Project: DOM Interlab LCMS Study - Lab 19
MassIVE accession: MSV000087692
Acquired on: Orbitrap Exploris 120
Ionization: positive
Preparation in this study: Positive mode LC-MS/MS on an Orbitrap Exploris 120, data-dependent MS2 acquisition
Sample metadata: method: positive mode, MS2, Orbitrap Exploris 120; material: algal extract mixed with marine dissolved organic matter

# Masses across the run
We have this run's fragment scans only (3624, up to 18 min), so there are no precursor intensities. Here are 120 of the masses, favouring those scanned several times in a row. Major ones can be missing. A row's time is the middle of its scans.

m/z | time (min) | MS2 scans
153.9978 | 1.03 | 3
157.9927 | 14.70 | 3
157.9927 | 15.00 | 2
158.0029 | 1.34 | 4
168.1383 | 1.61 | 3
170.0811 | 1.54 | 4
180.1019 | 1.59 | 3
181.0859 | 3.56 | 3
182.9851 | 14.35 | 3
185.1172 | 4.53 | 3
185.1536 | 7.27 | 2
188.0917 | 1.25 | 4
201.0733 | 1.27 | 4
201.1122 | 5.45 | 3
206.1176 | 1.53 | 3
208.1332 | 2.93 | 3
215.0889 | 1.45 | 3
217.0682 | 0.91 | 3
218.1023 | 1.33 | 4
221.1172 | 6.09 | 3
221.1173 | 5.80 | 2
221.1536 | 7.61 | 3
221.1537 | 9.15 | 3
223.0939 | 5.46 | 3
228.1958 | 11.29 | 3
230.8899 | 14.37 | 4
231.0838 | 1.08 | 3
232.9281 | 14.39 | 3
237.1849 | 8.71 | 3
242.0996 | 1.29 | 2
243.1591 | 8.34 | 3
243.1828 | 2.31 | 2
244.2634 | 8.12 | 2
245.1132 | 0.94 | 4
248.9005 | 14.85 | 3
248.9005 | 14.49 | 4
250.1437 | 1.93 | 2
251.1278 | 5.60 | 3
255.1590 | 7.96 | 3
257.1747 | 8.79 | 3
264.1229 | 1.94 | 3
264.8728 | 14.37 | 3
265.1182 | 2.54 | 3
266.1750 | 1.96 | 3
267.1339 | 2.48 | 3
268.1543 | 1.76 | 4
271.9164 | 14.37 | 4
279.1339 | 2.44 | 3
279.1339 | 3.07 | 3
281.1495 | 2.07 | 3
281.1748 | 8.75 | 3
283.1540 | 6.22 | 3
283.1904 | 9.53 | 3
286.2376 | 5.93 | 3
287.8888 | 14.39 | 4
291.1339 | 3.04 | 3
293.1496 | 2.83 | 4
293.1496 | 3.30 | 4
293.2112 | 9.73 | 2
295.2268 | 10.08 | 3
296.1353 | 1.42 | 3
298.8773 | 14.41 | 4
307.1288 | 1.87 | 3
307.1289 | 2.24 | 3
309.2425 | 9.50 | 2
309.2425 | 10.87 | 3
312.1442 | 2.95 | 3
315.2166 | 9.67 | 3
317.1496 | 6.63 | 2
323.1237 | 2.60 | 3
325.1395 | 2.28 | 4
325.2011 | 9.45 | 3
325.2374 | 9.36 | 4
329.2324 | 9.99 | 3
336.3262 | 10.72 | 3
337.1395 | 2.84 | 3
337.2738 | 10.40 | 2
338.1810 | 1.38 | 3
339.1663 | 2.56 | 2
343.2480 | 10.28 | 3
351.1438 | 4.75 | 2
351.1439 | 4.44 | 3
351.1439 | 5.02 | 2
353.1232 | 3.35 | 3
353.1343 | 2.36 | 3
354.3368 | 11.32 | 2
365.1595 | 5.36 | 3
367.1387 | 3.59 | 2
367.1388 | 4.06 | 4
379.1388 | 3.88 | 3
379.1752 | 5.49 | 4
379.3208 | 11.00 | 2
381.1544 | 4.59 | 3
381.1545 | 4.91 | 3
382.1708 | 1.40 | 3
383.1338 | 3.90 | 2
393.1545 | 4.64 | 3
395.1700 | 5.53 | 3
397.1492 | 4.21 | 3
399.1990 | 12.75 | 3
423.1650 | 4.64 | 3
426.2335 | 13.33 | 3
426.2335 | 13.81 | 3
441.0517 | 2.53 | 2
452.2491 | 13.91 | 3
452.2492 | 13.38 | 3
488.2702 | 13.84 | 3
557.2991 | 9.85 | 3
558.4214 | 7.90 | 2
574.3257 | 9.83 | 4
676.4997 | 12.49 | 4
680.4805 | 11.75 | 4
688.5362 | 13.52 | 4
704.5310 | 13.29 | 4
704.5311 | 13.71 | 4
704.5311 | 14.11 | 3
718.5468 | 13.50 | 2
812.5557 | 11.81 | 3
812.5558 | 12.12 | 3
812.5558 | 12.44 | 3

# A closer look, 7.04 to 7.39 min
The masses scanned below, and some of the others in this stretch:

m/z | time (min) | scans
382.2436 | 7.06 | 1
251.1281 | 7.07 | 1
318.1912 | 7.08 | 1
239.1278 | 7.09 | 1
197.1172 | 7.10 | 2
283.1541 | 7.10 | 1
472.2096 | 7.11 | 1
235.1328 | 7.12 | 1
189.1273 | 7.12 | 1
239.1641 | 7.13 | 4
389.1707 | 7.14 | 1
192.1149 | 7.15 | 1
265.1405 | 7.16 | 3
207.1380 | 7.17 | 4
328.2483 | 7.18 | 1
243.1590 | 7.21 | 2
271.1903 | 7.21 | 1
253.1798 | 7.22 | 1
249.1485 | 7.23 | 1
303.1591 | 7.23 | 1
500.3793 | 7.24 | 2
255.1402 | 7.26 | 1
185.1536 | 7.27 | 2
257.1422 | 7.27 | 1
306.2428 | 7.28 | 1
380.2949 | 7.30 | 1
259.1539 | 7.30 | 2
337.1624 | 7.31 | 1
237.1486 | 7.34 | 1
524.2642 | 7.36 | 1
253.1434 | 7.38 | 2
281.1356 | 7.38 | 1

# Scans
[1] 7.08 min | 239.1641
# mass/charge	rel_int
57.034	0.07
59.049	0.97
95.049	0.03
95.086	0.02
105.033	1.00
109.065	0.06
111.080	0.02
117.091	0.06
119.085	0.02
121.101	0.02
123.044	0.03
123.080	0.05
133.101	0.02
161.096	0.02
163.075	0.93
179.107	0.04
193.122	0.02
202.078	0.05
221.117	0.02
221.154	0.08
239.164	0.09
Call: Composition C14H23O3+; not identified further. A better scan would help confirm this. (p = 0.97).
Fragment ions: 239.164 = C14H23O3+ (precursor) | 221.154 = C14H21O2+ loss of H2O | 117.091 = C6H13O2+ | 109.065 = C7H9O+ | 105.033 = C7H5O+ | 59.049 = C3H7O+ | 57.034 = C3H5O+

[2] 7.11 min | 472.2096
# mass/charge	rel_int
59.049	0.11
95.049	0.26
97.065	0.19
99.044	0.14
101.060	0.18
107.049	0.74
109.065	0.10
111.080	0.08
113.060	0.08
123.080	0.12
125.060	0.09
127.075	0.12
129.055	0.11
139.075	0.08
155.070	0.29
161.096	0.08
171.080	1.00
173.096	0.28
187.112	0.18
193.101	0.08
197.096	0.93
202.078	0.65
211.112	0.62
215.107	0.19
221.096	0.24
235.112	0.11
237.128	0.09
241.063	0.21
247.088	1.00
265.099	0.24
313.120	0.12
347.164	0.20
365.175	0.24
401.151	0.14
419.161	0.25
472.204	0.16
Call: Ion formula probably C23H35ClNO7+. (p = 0.65).
Fragment ions: 419.161 = C23H28ClO5+ loss of 2 H2O + NH3 | 401.151 = C23H26ClO4+ | 365.175 = C20H28ClNO3+• | 347.164 = C20H26ClNO2+• | 313.120 = C16H22ClO4+ | 265.099 = C15H18ClO2+ | 247.088 = C15H16ClO+ | 241.063 = C12H14ClO3+ | 237.128 = C17H17O+ | 235.112 = C17H15O+ | 221.096 = C16H13O+ | 215.107 = C14H15O2+ | 211.112 = C15H15O+ | 197.096 = C14H13O+ | 193.101 = C15H13+ | 187.112 = C13H15O+ | 173.096 = C12H13O+ | 171.080 = C12H11O+ | 161.096 = C11H13O+ | 155.070 = C8H11O3+ | 139.075 = C8H11O2+ | 129.055 = C6H9O3+ | 127.075 = C7H11O2+ | 125.060 = C7H9O2+ | 113.060 = C6H9O2+ | 111.080 = C7H11O+ | 109.065 = C7H9O+ | 107.049 = C7H7O+ | 101.060 = C5H9O2+ | 99.044 = C5H7O2+ | 97.065 = C6H9O+ | 95.049 = C6H7O+ | 59.049 = C3H7O+

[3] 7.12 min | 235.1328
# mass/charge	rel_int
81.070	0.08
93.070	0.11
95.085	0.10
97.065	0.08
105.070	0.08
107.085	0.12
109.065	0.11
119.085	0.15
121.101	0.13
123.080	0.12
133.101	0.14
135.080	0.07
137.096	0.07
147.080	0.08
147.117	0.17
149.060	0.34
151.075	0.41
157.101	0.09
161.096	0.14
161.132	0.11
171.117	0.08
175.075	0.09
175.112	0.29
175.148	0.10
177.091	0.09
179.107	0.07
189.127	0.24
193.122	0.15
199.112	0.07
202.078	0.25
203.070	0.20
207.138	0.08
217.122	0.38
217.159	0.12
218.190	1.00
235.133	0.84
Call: Composition C14H19O3+; not identified further. (p = 1.00).
Fragment ions: 235.133 = C14H19O3+ (precursor) | 217.122 = C14H17O2+ loss of H2O | 207.138 = C13H19O2+ loss of CO | 199.112 = C14H15O+ loss of 2 H2O | 193.122 = C12H17O2+ loss of C2H2O | 189.127 = C13H17O+ loss of CH2O2 | 179.107 = C11H15O2+ loss of C3H4O | 177.091 = C11H13O2+ loss of C3H6O | 175.112 = C12H15O+ loss of C2H4O2 | 175.075 = C11H11O2+ loss of C3H8O | 171.117 = C13H15+ loss of CH2O2 + H2O | 161.132 = C12H17+ loss of C2H2O3 | 161.096 = C11H13O+ loss of C3H6O2 | 157.101 = C12H13+ loss of C2H6O3 | 151.075 = C9H11O2+ loss of C5H8O | 149.060 = C9H9O2+ loss of C5H10O | 147.117 = C11H15+ loss of C3H4O3 | 147.080 = C10H11O+ loss of C4H8O2 | 135.080 = C9H11O+ | 133.101 = C10H13+ | 119.085 = C9H11+ | 109.065 = C7H9O+ | 107.085 = C8H11+ | 105.070 = C8H9+ | 97.065 = C6H9O+ | 95.085 = C7H11+ | 93.070 = C7H9+ | 81.070 = C6H9+

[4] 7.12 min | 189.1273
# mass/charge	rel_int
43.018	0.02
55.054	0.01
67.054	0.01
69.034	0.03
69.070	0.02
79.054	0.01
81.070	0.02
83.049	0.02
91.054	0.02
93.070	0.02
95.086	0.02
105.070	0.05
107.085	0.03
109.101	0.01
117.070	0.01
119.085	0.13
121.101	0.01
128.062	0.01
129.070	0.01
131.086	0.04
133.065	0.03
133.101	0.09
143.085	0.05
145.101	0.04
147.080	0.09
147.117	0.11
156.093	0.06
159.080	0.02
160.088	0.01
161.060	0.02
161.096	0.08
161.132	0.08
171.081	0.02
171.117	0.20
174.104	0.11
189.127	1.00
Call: Composition C13H17O+; not identified further. (p = 1.00).
Fragment ions: 189.127 = C13H17O+ (precursor) | 174.104 = C12H14O+• | 171.117 = C13H15+ loss of H2O | 161.132 = C12H17+ loss of CO | 161.096 = C11H13O+ loss of C2H4 | 159.080 = C11H11O+ loss of C2H6 | 156.093 = C12H12+• | 147.117 = C11H15+ loss of C2H2O | 147.080 = C10H11O+ loss of C3H6 | 145.101 = C11H13+ loss of C2H4O | 143.085 = C11H11+ loss of C2H6O | 133.101 = C10H13+ loss of C3H4O | 133.065 = C9H9O+ loss of C4H8 | 131.086 = C10H11+ loss of C3H6O | 129.070 = C10H9+ loss of C3H8O | 119.085 = C9H11+ loss of C4H6O | 117.070 = C9H9+ loss of C4H8O | 109.101 = C8H13+ loss of C5H4O | 107.085 = C8H11+ loss of C5H6O | 105.070 = C8H9+ loss of C5H8O | 95.086 = C7H11+ loss of C6H6O | 93.070 = C7H9+ loss of C6H8O | 91.054 = C7H7+ loss of C6H10O | 83.049 = C5H7O+ | 81.070 = C6H9+ | 79.054 = C6H7+ | 69.070 = C5H9+ | 69.034 = C4H5O+ | 67.054 = C5H7+ | 55.054 = C4H7+ | 43.018 = C2H3O+

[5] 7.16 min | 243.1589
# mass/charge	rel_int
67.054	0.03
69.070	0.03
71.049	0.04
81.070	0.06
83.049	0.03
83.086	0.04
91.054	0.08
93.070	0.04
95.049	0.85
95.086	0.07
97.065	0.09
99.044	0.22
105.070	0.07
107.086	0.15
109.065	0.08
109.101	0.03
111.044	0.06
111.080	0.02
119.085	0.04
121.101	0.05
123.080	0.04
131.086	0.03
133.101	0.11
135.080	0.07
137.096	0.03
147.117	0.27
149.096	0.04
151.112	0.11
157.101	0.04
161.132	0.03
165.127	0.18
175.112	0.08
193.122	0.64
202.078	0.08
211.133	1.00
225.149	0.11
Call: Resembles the [M+H]+ spectrum of Methyl jasmonate (CCC=CCC1C(=O)CCC1CC(=O)OC, m/z 225.1485); the precursor differs by +H2O. That gives C13H23O4+. The link is tentative.
Fragment ions: 225.149 = C13H21O3+ loss of H2O | 211.133 = C12H19O3+ loss of CH4O | 193.122 = C12H17O2+ | 175.112 = C12H15O+ | 165.127 = C11H17O+ loss of C2H6O3 | 161.132 = C12H17+ | 151.112 = C10H15O+ loss of C3H8O3 | 149.096 = C10H13O+ | 147.117 = C11H15+ | 133.101 = C10H13+ | 131.086 = C10H11+ | 119.085 = C9H11+ | 111.080 = C7H11O+ | 109.101 = C8H13+ | 109.065 = C7H9O+ | 107.086 = C8H11+ | 105.070 = C8H9+ | 97.065 = C6H9O+ | 95.086 = C7H11+ | 95.049 = C6H7O+ | 93.070 = C7H9+ | 91.054 = C7H7+ | 83.086 = C6H11+ | 83.049 = C5H7O+ | 81.070 = C6H9+ | 69.070 = C5H9+ | 67.054 = C5H7+

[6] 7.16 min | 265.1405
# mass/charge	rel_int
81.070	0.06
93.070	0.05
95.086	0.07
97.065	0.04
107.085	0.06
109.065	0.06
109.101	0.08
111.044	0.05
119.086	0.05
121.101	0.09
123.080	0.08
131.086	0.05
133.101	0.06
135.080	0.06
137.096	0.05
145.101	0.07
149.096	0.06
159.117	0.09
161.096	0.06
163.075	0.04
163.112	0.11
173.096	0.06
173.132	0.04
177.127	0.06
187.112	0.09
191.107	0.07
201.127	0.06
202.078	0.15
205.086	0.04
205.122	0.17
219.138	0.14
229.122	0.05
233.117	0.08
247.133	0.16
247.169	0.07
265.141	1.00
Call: Small ions: 111.044 C6H7O2+, 109.101 C8H13+, 109.065 C7H9O+, 107.085 C8H11+, 97.065 C6H9O+, 95.086 C7H11+, 93.070 C7H9+, 81.070 C6H9+.

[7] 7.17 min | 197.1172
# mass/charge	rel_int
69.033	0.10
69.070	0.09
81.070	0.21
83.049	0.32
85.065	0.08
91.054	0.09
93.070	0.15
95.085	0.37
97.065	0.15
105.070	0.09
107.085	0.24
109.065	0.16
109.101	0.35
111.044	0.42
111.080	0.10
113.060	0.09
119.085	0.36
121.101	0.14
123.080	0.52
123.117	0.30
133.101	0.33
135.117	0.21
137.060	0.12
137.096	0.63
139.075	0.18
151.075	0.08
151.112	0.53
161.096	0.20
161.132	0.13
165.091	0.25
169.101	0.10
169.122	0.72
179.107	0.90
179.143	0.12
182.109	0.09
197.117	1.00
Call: Level 3: related to the [M+H]+ ion of Walleminone, C=C1CC(O)C(O)C(C)C(=O)CC2C1CC2(C)C, with -C4H8 (-56.0626 Da). So [M+H]+ of C11H16O3. The scaffold is a hypothesis.
Fragment ions: 197.117 = C11H17O3+ (precursor) | 179.107 = C11H15O2+ loss of H2O | 165.091 = C10H13O2+ loss of CH4O | 161.096 = C11H13O+ loss of 2 H2O | 151.112 = C10H15O+ loss of CH2O2 | 135.117 = C10H15+ loss of CH2O3 | 133.101 = C10H13+ loss of CH2O2 + H2O | 119.085 = C9H11+ loss of C2H6O3 | 111.080 = C7H11O+ loss of C4H6O2 | 111.044 = C6H7O2+ loss of C5H10O | 109.101 = C8H13+ loss of C3H4O3 | 109.065 = C7H9O+ loss of C4H8O2 | 107.085 = C8H11+ loss of C3H6O3 | 105.070 = C8H9+ loss of C3H8O3 | 97.065 = C6H9O+ | 95.085 = C7H11+ | 93.070 = C7H9+ | 91.054 = C7H7+ | 85.065 = C5H9O+ | 83.049 = C5H7O+ | 81.070 = C6H9+ | 69.070 = C5H9+ | 69.033 = C4H5O+

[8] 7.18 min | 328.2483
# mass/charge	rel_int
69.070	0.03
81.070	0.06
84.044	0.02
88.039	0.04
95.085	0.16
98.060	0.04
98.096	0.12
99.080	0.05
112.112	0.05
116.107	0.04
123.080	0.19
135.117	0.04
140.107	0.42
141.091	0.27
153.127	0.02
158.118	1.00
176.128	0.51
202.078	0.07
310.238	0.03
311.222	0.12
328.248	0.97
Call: Level 3: C18H33NO4 | [M+H]+ | CC(C)CC1NC(=O)CCCCCCCC(C)OC(=O)CC1O or isomer.
Fragment ions: 328.248 = C18H34NO4+ (precursor) | 310.238 = C18H32NO3+ loss of H2O | 176.128 = C8H18NO3+ | 158.118 = C8H16NO2+ | 140.107 = C8H14NO+ | 135.117 = C10H15+ | 116.107 = C6H14NO+ | 112.112 = C7H14N+

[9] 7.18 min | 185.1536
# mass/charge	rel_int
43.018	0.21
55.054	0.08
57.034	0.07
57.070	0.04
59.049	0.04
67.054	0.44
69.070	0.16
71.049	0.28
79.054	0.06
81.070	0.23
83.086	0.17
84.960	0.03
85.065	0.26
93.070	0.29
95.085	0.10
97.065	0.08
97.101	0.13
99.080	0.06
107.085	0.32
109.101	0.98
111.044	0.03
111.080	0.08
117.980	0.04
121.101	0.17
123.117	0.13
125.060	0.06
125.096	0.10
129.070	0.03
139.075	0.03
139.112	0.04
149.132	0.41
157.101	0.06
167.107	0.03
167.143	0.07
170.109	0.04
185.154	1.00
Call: Ion C11H21O2+, likely [M+H]+ of C11H20O2; structure open. (p = 0.93).
Fragment ions: 185.154 = C11H21O2+ (precursor) | 167.143 = C11H19O+ loss of H2O | 149.132 = C11H17+ loss of 2 H2O | 125.096 = C8H13O+ loss of C3H8O | 111.080 = C7H11O+ loss of C4H10O | 109.101 = C8H13+ loss of C3H8O2 | 107.085 = C8H11+ | 99.080 = C6H11O+ loss of C5H10O | 97.101 = C7H13+ loss of C4H8O2 | 97.065 = C6H9O+ loss of C5H12O | 95.085 = C7H11+ loss of C4H10O2 | 93.070 = C7H9+ | 85.065 = C5H9O+ | 83.086 = C6H11+ | 81.070 = C6H9+ | 79.054 = C6H7+ | 71.049 = C4H7O+ | 69.070 = C5H9+ | 67.054 = C5H7+ | 59.049 = C3H7O+ | 57.070 = C4H9+ | 57.034 = C3H5O+ | 55.054 = C4H7+ | 43.018 = C2H3O+

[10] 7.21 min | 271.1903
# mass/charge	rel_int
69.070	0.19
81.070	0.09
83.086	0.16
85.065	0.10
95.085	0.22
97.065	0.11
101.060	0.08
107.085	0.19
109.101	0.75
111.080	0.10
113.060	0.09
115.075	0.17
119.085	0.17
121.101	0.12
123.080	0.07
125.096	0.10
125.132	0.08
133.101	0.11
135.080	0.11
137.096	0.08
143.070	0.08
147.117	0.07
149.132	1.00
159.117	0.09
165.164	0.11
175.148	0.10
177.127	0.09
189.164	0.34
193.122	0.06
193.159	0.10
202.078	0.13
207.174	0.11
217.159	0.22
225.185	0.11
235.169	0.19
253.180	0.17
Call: Ion C15H27O4+, likely [M+H]+ of C15H26O4; structure open. (p = 0.92).
Fragment ions: 253.180 = C15H25O3+ loss of H2O | 235.169 = C15H23O2+ loss of 2 H2O | 225.185 = C14H25O2+ loss of CH2O2 | 217.159 = C15H21O+ loss of 3 H2O | 207.174 = C14H23O+ loss of CH2O2 + H2O | 193.159 = C13H21O+ loss of C2H6O3 | 193.122 = C12H17O2+ | 189.164 = C14H21+ | 177.127 = C12H17O+ | 175.148 = C13H19+ | 165.164 = C12H21+ | 159.117 = C12H15+ | 149.132 = C11H17+ | 147.117 = C11H15+ | 143.070 = C7H11O3+ | 135.080 = C9H11O+ | 133.101 = C10H13+ | 125.132 = C9H17+ | 125.096 = C8H13O+ | 119.085 = C9H11+ | 115.075 = C6H11O2+ | 113.060 = C6H9O2+ | 111.080 = C7H11O+ | 109.101 = C8H13+ | 107.085 = C8H11+ | 101.060 = C5H9O2+ | 97.065 = C6H9O+ | 95.085 = C7H11+ | 85.065 = C5H9O+ | 83.086 = C6H11+ | 81.070 = C6H9+ | 69.070 = C5H9+

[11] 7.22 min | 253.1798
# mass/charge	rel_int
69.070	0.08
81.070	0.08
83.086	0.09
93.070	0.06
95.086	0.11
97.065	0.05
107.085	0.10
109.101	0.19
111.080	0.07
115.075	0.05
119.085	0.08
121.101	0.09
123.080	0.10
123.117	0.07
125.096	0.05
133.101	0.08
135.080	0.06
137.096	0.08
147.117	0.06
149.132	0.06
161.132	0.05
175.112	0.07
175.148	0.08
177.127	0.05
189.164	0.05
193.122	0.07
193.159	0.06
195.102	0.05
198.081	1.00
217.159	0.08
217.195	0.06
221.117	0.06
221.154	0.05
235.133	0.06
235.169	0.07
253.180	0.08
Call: Composition C15H25O3+; not identified further. Some main peaks are unassigned, so the spectrum may be mixed.

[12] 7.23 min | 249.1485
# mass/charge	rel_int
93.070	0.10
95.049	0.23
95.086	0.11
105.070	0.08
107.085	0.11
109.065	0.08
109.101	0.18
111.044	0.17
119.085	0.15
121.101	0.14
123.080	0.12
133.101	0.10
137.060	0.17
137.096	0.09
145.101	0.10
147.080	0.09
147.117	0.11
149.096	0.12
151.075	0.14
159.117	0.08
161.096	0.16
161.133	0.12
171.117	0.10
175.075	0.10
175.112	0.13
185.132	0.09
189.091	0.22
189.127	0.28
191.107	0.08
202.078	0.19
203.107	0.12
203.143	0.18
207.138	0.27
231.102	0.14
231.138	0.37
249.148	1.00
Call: Ion C15H21O3+, likely [M+H]+ of C15H20O3; structure open. (p = 0.84).
Fragment ions: 249.148 = C15H21O3+ (precursor) | 231.138 = C15H19O2+ loss of H2O | 207.138 = C13H19O2+ loss of C2H2O | 203.143 = C14H19O+ loss of CH2O2 | 203.107 = C13H15O2+ loss of C2H6O | 191.107 = C12H15O2+ loss of C3H6O | 189.127 = C13H17O+ loss of C2H4O2 | 189.091 = C12H13O2+ loss of C3H8O | 185.132 = C14H17+ loss of CH2O2 + H2O | 175.112 = C12H15O+ loss of C3H6O2 | 175.075 = C11H11O2+ loss of C4H10O | 171.117 = C13H15+ loss of C2H6O3 | 161.133 = C12H17+ loss of C3H4O3 | 161.096 = C11H13O+ loss of C4H8O2 | 159.117 = C12H15+ loss of C3H6O3 | 151.075 = C9H11O2+ loss of C6H10O | 149.096 = C10H13O+ | 147.117 = C11H15+ | 147.080 = C10H11O+ | 145.101 = C11H13+ | 137.060 = C8H9O2+ | 133.101 = C10H13+ | 119.085 = C9H11+ | 111.044 = C6H7O2+ | 109.101 = C8H13+ | 109.065 = C7H9O+ | 107.085 = C8H11+ | 105.070 = C8H9+ | 95.086 = C7H11+ | 95.049 = C6H7O+ | 93.070 = C7H9+

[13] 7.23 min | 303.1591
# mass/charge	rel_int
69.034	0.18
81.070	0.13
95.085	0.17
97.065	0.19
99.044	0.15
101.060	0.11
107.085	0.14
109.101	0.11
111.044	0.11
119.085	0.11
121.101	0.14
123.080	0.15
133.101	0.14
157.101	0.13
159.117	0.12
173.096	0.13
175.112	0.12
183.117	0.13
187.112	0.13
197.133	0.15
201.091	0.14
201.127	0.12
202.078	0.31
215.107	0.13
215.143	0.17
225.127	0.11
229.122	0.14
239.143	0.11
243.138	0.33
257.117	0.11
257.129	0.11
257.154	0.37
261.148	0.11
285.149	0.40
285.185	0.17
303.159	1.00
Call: Composition C18H23O4+; not identified further. (p = 0.98).
Fragment ions: 303.159 = C18H23O4+ (precursor) | 285.149 = C18H21O3+ loss of H2O | 261.148 = C16H21O3+ loss of C2H2O | 257.154 = C17H21O2+ loss of CH2O2 | 257.117 = C16H17O3+ loss of C2H6O | 243.138 = C16H19O2+ loss of C2H4O2 | 239.143 = C17H19O+ loss of CH2O2 + H2O | 229.122 = C15H17O2+ loss of C3H6O2 | 225.127 = C16H17O+ loss of C2H6O3 | 215.143 = C15H19O+ loss of C3H4O3 | 215.107 = C14H15O2+ loss of C4H8O2 | 201.127 = C14H17O+ | 201.091 = C13H13O2+ | 197.133 = C15H17+ | 187.112 = C13H15O+ | 183.117 = C14H15+ | 175.112 = C12H15O+ | 173.096 = C12H13O+ | 159.117 = C12H15+ | 157.101 = C12H13+ | 133.101 = C10H13+ | 119.085 = C9H11+ | 111.044 = C6H7O2+ | 109.101 = C8H13+ | 107.085 = C8H11+ | 101.060 = C5H9O2+ | 99.044 = C5H7O2+ | 97.065 = C6H9O+ | 95.085 = C7H11+ | 81.070 = C6H9+ | 69.034 = C4H5O+

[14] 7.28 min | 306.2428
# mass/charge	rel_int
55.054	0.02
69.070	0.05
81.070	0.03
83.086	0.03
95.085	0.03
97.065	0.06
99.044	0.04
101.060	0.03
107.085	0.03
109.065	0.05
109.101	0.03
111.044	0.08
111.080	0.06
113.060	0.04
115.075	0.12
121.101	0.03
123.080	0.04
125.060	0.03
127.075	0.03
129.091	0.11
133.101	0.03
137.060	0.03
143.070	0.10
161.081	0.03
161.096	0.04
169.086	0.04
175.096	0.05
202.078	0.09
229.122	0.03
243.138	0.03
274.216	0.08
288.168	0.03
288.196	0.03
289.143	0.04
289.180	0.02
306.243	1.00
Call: Ion formula probably C19H32NO2+. (p = 0.87).
Fragment ions: 306.243 = C19H32NO2+ (precursor) | 274.216 = C18H28NO+ loss of CH4O | 161.096 = C11H13O+ | 137.060 = C8H9O2+ | 133.101 = C10H13+ | 129.091 = C7H13O2+ | 127.075 = C7H11O2+ | 125.060 = C7H9O2+ | 115.075 = C6H11O2+ | 113.060 = C6H9O2+ | 111.080 = C7H11O+ | 111.044 = C6H7O2+ | 109.101 = C8H13+ | 109.065 = C7H9O+ | 107.085 = C8H11+ | 101.060 = C5H9O2+ | 99.044 = C5H7O2+ | 97.065 = C6H9O+ | 95.085 = C7H11+ | 83.086 = C6H11+ | 81.070 = C6H9+ | 69.070 = C5H9+ | 55.054 = C4H7+
Ranked candidates for C19H28O2 [M+NH4]+: 10% Testosterone, CC12CCC(=O)C=C1CCC1C2CCC2(C)C(O)CCC12 | 90% none of these

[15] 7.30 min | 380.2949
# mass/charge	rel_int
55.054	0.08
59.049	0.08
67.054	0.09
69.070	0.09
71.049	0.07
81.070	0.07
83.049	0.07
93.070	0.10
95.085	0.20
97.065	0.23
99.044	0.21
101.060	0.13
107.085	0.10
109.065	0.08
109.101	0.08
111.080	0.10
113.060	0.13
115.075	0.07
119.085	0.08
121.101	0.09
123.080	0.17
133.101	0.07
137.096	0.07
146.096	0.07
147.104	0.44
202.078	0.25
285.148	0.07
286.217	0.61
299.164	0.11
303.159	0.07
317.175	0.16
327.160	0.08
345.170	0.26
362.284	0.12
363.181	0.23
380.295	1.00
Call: Precursor loses H2O to 362.284. Small ions: 146.096 C10H12N+, 133.101 C10H13+, 119.085 C9H11+, 115.075 C6H11O2+, 113.060 C6H9O2+, 111.080 C7H11O+, 109.101 C8H13+, 109.065 C7H9O+, 107.085 C8H11+, 101.060 C5H9O2+, 99.044 C5H7O2+, 97.065 C6H9O+, 95.085 C7H11+, 93.070 C7H9+, 83.049 C5H7O+, 81.070 C6H9+, 71.049 C4H7O+, 69.070 C5H9+, 67.054 C5H7+, 59.049 C3H7O+, 55.054 C4H7+.

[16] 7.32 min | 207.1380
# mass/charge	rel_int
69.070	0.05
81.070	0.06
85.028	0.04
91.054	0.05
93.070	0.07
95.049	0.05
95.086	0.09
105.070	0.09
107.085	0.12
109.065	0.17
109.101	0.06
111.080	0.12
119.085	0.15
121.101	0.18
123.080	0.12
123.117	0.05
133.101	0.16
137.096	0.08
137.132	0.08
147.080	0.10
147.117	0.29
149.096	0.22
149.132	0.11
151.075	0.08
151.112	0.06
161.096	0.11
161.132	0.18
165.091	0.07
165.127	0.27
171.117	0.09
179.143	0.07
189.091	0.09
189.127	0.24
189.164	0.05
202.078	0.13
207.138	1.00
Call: Composition C13H19O2+; not identified further. (p = 1.00).
Fragment ions: 207.138 = C13H19O2+ (precursor) | 189.127 = C13H17O+ loss of H2O | 179.143 = C12H19O+ loss of CO | 171.117 = C13H15+ loss of 2 H2O | 165.127 = C11H17O+ loss of C2H2O | 165.091 = C10H13O2+ loss of C3H6 | 161.132 = C12H17+ loss of CH2O2 | 161.096 = C11H13O+ loss of C2H6O | 151.112 = C10H15O+ loss of C3H4O | 151.075 = C9H11O2+ loss of C4H8 | 149.132 = C11H17+ loss of C2H2O2 | 149.096 = C10H13O+ loss of C3H6O | 147.117 = C11H15+ loss of C2H4O2 | 147.080 = C10H11O+ loss of C3H8O | 137.132 = C10H17+ loss of C3H2O2 | 133.101 = C10H13+ loss of C3H6O2 | 119.085 = C9H11+ loss of C4H8O2 | 111.080 = C7H11O+ loss of C6H8O | 109.101 = C8H13+ loss of C5H6O2 | 109.065 = C7H9O+ loss of C6H10O | 107.085 = C8H11+ | 105.070 = C8H9+ | 95.086 = C7H11+ | 95.049 = C6H7O+ | 93.070 = C7H9+ | 91.054 = C7H7+ | 85.028 = C4H5O2+ | 81.070 = C6H9+ | 69.070 = C5H9+

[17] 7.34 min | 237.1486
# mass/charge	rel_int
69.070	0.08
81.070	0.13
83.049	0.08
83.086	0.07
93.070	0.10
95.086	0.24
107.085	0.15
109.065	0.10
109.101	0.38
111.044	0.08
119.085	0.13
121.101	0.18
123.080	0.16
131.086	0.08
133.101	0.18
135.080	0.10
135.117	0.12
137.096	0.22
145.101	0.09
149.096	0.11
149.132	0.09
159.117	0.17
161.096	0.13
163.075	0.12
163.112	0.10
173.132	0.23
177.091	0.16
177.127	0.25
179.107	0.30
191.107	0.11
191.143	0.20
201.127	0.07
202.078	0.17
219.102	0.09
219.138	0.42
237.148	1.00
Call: Level 3: related to the [M+H-2H2O]+ ion of Dihydroartemisinin, CC1CCC2C(C)C(O)OC3OC4(C)CCC1C32OO4, with -C (-12.0000 Da). Ion formula C14H21O3+. The link is tentative.
Fragment ions: 237.148 = C14H21O3+ (precursor) | 219.138 = C14H19O2+ loss of H2O | 201.127 = C14H17O+ loss of 2 H2O | 191.143 = C13H19O+ loss of CH2O2 | 191.107 = C12H15O2+ loss of C2H6O | 179.107 = C11H15O2+ loss of C3H6O | 177.127 = C12H17O+ loss of C2H4O2 | 173.132 = C13H17+ loss of CH2O2 + H2O | 163.112 = C11H15O+ loss of C3H6O2 | 161.096 = C11H13O+ loss of C3H8O2 | 159.117 = C12H15+ loss of C2H6O3 | 149.132 = C11H17+ loss of C3H4O3 | 149.096 = C10H13O+ loss of C4H8O2 | 145.101 = C11H13+ loss of C3H8O3 | 135.117 = C10H15+ | 135.080 = C9H11O+ | 133.101 = C10H13+ | 131.086 = C10H11+ | 119.085 = C9H11+ | 109.101 = C8H13+ | 109.065 = C7H9O+ | 107.085 = C8H11+ | 95.086 = C7H11+ | 93.070 = C7H9+ | 83.086 = C6H11+ | 83.049 = C5H7O+ | 81.070 = C6H9+ | 69.070 = C5H9+

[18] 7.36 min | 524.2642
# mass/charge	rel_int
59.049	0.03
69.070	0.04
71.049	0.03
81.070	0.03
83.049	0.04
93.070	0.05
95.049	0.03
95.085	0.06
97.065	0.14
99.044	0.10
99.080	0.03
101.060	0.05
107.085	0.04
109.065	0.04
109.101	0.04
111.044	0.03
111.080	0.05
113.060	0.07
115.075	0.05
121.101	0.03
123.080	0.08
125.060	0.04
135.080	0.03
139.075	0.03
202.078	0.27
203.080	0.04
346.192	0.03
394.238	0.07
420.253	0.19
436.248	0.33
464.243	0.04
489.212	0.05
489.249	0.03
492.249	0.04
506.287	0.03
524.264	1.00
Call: Precursor loses C2H4O2 to 464.243. Formula candidates: C30H38NO7+, score 0.88. The first would be C30H37NO7 as [M+H]+. If C30H38NO7+: peaks explained: 464.243 C28H34NO5+, 436.248 C27H34NO4+, 420.253 C27H34NO3+, 394.238 C25H32NO3+, 139.075 C8H11O2+, 135.080 C9H11O+, 125.060 C7H9O2+, 115.075 C6H11O2+, 113.060 C6H9O2+, 111.080 C7H11O+, 111.044 C6H7O2+, 109.101 C8H13+, 109.065 C7H9O+, 107.085 C8H11+, 101.060 C5H9O2+, 99.080 C6H11O+, 99.044 C5H7O2+, 97.065 C6H9O+, 95.085 C7H11+, 95.049 C6H7O+, 93.070 C7H9+, 83.049 C5H7O+, 81.070 C6H9+, 71.049 C4H7O+, 69.070 C5H9+, 59.049 C3H7O+.

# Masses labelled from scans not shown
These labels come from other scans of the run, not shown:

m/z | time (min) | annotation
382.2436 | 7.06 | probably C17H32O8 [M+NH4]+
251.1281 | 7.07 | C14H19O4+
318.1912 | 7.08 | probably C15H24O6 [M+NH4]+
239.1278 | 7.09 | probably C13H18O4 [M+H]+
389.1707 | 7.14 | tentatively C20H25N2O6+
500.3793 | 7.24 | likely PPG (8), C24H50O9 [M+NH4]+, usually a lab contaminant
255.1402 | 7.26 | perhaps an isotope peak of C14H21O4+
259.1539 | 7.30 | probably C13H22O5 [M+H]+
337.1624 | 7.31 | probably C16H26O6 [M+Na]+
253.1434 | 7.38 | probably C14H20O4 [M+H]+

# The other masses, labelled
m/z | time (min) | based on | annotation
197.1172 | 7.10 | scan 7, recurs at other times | probably C11H16O3 [M+H]+ (perhaps background, or a peak's tail)
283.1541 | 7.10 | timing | probably [M+H-H2O]+ of the molecule that gives 318.1912 (C15H24O6)
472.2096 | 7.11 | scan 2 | tentatively C23H35ClNO7+
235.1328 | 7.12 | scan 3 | C14H19O3+
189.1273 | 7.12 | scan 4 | C13H17O+
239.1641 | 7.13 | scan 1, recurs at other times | probably C14H23O3+ (perhaps background, or a peak's tail)
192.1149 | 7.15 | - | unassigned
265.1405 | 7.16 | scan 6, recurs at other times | unassigned (perhaps background, or a peak's tail)
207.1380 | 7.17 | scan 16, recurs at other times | C13H19O2+ (perhaps background, or a peak's tail)
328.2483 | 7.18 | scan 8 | tentatively CC(C)CC1NC(=O)CCCCCCCC(C)OC(=O)CC1O or an isomer, C18H33NO4 [M+H]+
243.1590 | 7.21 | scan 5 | C13H23O4+
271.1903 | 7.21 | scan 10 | probably C15H26O4 [M+H]+
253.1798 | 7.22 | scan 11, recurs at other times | probably C15H25O3+ (the spectrum may be mixed) (perhaps background, or a peak's tail)
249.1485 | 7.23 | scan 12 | probably C15H20O3 [M+H]+
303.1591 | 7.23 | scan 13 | C18H23O4+
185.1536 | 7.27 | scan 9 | probably C11H20O2 [M+H]+
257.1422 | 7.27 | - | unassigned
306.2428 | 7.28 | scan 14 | tentatively C19H32NO2+
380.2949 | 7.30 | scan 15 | unassigned
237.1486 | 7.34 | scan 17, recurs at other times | C14H21O3+ (perhaps background, or a peak's tail)
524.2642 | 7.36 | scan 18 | unassigned
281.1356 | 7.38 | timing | probably [M+Na]+ of the molecule that gives 259.1539 (C13H22O5)

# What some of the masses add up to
- At 7.08 min, 2 masses probably come from one molecule, C15H24O6: 318.1912 [M+NH4]+ and 283.1541 [M+H-H2O]+.
- At 7.30 min, 2 masses probably come from one molecule, C13H22O5: 259.1539 [M+H]+ and 281.1356 [M+Na]+.